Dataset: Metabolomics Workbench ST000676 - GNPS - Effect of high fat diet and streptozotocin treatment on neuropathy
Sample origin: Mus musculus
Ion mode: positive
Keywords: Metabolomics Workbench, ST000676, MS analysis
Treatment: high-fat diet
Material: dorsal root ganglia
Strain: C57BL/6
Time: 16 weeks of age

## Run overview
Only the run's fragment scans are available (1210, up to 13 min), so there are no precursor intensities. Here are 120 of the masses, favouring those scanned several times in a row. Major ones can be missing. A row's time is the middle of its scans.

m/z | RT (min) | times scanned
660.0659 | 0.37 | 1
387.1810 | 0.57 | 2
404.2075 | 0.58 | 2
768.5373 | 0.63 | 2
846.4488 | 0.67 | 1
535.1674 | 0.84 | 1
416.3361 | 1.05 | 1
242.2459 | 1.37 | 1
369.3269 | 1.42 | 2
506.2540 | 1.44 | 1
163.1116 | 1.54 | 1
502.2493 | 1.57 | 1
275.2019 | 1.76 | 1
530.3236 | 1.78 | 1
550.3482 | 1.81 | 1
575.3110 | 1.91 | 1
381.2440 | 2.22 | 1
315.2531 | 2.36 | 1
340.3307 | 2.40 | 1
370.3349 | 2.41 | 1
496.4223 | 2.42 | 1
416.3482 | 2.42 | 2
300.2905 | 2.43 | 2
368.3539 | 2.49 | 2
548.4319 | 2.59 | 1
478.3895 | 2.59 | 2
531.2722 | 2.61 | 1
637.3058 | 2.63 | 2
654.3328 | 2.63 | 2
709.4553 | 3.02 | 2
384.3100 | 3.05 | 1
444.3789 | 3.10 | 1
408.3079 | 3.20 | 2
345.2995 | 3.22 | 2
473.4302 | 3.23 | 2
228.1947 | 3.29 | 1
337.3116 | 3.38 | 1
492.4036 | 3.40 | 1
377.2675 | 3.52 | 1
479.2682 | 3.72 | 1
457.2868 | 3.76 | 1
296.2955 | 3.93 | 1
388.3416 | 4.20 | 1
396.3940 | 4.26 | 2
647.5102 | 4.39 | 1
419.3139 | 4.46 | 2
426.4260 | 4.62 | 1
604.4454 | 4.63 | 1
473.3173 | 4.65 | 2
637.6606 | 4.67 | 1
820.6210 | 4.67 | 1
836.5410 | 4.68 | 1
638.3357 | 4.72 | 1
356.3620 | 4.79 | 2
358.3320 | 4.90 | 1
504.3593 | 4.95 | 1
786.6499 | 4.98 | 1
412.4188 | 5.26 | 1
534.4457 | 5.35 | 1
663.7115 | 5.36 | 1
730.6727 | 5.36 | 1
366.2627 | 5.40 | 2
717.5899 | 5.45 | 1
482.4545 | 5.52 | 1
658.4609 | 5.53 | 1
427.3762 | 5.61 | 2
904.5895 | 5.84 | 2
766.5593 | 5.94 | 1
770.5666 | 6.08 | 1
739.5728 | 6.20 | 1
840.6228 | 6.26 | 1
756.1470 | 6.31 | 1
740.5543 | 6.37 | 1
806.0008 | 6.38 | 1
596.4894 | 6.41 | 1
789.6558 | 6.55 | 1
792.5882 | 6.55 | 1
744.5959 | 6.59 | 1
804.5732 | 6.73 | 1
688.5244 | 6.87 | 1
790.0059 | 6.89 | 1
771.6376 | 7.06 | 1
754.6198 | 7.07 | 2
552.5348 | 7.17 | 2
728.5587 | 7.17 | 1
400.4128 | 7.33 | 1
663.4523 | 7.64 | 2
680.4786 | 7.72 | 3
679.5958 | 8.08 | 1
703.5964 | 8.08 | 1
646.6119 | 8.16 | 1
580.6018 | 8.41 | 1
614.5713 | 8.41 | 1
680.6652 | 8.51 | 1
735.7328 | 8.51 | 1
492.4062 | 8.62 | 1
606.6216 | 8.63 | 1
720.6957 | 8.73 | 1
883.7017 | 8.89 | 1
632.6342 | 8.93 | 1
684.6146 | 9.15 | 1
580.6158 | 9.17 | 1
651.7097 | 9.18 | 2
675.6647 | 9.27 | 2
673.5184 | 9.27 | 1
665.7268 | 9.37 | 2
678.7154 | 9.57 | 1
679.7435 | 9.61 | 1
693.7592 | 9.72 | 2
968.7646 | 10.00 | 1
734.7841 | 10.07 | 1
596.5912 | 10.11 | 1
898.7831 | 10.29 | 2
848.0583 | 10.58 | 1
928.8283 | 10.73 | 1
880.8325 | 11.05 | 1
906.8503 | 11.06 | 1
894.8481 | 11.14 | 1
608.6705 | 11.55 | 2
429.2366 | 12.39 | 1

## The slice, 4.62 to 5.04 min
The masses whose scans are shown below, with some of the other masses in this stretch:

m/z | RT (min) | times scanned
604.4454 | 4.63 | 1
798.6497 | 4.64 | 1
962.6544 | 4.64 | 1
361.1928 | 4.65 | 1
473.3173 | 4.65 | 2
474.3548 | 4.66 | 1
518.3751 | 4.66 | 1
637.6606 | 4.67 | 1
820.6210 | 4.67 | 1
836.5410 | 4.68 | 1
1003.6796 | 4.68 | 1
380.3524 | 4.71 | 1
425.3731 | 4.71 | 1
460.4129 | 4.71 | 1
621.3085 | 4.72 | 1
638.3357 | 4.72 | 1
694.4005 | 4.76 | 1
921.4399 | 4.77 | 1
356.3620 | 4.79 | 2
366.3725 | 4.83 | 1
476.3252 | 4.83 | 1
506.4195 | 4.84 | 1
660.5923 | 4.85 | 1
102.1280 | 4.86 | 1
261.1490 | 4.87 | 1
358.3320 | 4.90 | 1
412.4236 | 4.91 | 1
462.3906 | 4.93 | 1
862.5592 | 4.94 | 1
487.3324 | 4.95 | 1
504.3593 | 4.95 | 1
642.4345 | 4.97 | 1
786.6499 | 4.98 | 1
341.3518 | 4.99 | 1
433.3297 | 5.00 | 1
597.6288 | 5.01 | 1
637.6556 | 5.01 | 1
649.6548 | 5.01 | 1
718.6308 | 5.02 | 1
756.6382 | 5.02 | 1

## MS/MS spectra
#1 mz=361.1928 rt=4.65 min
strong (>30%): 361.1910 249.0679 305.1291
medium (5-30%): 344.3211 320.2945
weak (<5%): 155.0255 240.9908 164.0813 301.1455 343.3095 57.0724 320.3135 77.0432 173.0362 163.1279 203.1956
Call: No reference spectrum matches. Formula candidates: C21H30O3P+, score 0.09. Precursor loses C4H8 to 305.1291.

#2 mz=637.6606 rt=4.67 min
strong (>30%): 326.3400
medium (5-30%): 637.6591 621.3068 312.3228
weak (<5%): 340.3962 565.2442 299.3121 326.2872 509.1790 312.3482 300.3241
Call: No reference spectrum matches. Formula candidates: C41H85N2O2+, score 0.22.

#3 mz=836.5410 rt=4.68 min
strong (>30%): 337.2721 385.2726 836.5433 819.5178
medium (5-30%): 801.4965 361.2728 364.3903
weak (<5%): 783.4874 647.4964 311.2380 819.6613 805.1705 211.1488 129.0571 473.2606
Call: Ion C46H79NO10P+, likely [M+NH4]+ of C46H75O10P; structure open.
Annotated peaks: 337.2721 C21H37O3+; 361.2728 C23H37O3+; 819.5178 C46H76O10P+; 836.5433 C46H79NO10P+ precursor

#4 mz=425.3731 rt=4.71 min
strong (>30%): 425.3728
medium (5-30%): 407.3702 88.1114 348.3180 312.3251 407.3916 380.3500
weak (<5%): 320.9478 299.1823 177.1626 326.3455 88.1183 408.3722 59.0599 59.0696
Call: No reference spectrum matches. Formula: undetermined. Precursor loses CH3NO to 380.3500. Small ions: 88.1114 C5H14N+, 59.0599 C2H7N2+.

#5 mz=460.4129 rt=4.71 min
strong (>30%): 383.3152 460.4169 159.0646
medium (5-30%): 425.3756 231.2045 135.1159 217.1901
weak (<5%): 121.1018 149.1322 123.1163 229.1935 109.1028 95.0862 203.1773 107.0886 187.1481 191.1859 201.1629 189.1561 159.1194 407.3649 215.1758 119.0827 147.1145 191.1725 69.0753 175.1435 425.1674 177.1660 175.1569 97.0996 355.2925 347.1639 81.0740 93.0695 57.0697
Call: Tentative composition C30H54NO2+. A better scan would help confirm this.

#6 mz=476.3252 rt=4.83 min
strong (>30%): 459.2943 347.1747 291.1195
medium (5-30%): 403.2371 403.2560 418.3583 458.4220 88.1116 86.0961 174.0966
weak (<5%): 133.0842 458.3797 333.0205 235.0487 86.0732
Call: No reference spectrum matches. Formula: undetermined. Small ions: 88.1116 C5H14N+, 86.0961 C5H12N+.

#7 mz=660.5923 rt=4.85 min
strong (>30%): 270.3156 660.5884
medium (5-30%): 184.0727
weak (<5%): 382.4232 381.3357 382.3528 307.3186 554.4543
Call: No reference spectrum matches. Formula candidates: C42H78NO4+, score 0.71.

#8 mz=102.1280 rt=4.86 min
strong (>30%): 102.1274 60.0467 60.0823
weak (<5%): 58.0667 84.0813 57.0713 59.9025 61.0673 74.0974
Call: Tentative composition C6H16N+.

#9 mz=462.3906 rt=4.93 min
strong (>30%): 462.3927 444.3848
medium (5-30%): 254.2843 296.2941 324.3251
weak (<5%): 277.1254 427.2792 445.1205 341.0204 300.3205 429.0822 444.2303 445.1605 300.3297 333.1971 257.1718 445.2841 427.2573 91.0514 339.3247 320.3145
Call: Ion C29H52NO3+, likely [M+H]+ of C29H51NO3; structure open.
Annotated peaks: 254.2843 C17H36N+; 296.2941 C19H38NO+; 324.3251 C21H42NO+; 444.3848 C29H50NO2+; 462.3927 C29H52NO3+ precursor

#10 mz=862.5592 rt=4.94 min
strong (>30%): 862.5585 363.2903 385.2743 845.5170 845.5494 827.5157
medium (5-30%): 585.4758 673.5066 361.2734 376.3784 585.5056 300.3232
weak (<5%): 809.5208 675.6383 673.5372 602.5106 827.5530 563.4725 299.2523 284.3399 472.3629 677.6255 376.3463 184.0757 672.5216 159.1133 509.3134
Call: Tentative composition C48H81NO10P+.
Annotated peaks: 361.2734 C23H37O3+; 363.2903 C23H39O3+; 385.2743 C25H37O3+; 585.5056 C35H69O6+; 673.5372 C42H73O6+; 827.5157 C48H76O9P+; 862.5585 C48H81NO10P+ precursor

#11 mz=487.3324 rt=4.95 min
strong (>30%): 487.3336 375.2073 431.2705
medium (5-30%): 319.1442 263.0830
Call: Ion C30H48O3P+, likely [M+H]+ of C30H47O3P; structure open. Likely class: Benzene and substituted derivatives.
Possible structures for C30H47O3P [M+H]+ (probability): CCP(=O)(Oc1ccc(C(C)(C)C)cc1C(C)(C)C)Oc1ccc(C(C)(C)C)cc1C(C)(C)C (in silico), p=8%; bis(2,4-ditert-butyl-6-methylphenyl) hydrogen phosphite, Cc1cc(C(C)(C)C)cc(C(C)(C)C)c1OP(O)Oc1c(C)cc(C(C)(C)C)cc1C(C)(C)C, p=6%; bis(2,4-ditert-butylphenyl) ethyl phosphite, CCOP(Oc1ccc(C(C)(C)C)cc1C(C)(C)C)Oc1ccc(C(C)(C)C)cc1C(C)(C)C, p=4%; bis(2,6-ditert-butyl-4-methylphenyl) hydrogen phosphite, Cc1cc(C(C)(C)C)c(OP(O)Oc2c(C(C)(C)C)cc(C)cc2C(C)(C)C)c(C(C)(C)C)c1, p=4%; other, p=78%
Annotated peaks: 263.0830 C14H16O3P+; 319.1442 C18H24O3P+; 375.2073 C22H32O3P+; 431.2705 C26H40O3P+; 487.3336 C30H48O3P+ precursor

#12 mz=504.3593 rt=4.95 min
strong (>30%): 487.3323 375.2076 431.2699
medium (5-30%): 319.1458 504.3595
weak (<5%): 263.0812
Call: Elutes with scan 11, and together they fit one molecule, C30H47O3P, as [M+H]+ there and [M+NH4]+ here. That would make the ion C30H51NO3P+.
Annotated peaks: 319.1458 C18H24O3P+; 375.2076 C22H32O3P+; 431.2699 C26H40O3P+; 487.3323 C30H48O3P+; 504.3595 C30H51NO3P+ precursor

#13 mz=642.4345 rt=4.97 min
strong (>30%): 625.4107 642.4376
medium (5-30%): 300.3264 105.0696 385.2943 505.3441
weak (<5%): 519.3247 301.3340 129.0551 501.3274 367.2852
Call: Tentative composition C37H61N3O4P+. A better scan would help confirm this.
Annotated peaks: 105.0696 C8H9+; 300.3264 C19H42NO+; 625.4107 C37H58N2O4P+; 642.4376 C37H61N3O4P+ precursor

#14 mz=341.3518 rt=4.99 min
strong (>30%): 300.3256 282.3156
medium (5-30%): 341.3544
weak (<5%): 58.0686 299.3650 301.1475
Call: Tentative composition C21H45N2O+.
Annotated peaks: 282.3156 C19H40N+; 300.3256 C19H42NO+; 341.3544 C21H45N2O+ precursor

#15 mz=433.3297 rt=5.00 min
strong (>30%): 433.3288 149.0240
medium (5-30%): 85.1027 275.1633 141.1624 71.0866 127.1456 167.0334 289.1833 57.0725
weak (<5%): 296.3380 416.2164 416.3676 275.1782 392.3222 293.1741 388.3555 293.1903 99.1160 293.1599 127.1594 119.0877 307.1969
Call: The ion is C27H45O4+. A better scan would help confirm this.

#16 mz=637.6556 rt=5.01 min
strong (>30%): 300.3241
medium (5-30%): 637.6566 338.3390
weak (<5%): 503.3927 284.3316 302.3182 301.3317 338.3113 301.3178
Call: Tentative composition C41H85N2O2+.
Annotated peaks: 300.3241 C19H42NO+; 637.6566 C41H85N2O2+ precursor

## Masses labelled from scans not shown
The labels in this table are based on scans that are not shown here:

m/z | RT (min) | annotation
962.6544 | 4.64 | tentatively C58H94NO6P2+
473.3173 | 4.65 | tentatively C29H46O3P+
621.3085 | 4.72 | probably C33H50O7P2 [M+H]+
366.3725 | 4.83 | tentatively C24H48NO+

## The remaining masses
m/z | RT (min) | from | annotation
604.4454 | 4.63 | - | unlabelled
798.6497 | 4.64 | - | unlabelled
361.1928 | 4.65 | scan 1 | unlabelled
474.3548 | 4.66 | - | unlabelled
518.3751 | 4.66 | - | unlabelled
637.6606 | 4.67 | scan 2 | unlabelled
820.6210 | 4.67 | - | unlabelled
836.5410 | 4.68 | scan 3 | probably C46H75O10P [M+NH4]+
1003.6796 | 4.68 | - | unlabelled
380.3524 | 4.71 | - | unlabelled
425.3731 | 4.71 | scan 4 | unlabelled
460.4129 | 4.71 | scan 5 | tentatively C30H54NO2+
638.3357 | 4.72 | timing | probably [M+NH4]+ of the molecule that gives 621.3085 (C33H50O7P2)
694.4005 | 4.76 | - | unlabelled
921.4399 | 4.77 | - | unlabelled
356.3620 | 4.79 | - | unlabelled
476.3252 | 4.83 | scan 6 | unlabelled
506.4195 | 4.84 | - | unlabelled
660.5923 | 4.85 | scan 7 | unlabelled
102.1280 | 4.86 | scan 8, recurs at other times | tentatively C6H16N+ (perhaps background, or a peak's tail)
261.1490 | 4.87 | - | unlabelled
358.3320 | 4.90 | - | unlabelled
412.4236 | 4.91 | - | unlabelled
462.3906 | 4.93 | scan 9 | probably C29H51NO3 [M+H]+
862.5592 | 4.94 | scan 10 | tentatively C48H81NO10P+
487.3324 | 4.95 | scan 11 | probably C30H47O3P [M+H]+
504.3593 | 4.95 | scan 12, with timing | probably [M+NH4]+ of the molecule that gives 487.3324 (C30H47O3P)
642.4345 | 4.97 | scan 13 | tentatively C37H61N3O4P+
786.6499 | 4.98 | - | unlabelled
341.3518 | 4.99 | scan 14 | tentatively C21H45N2O+
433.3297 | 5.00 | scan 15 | probably C27H45O4+
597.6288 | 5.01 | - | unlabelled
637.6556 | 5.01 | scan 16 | tentatively C41H85N2O2+
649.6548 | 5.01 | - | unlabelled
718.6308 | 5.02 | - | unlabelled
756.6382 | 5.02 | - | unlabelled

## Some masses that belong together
- At 4.72 min, 2 masses probably come from one molecule, C33H50O7P2: 621.3085 [M+H]+ and 638.3357 [M+NH4]+.
- At 4.95 min, 2 masses probably come from one molecule, C30H47O3P: 487.3324 [M+H]+ and 504.3593 [M+NH4]+.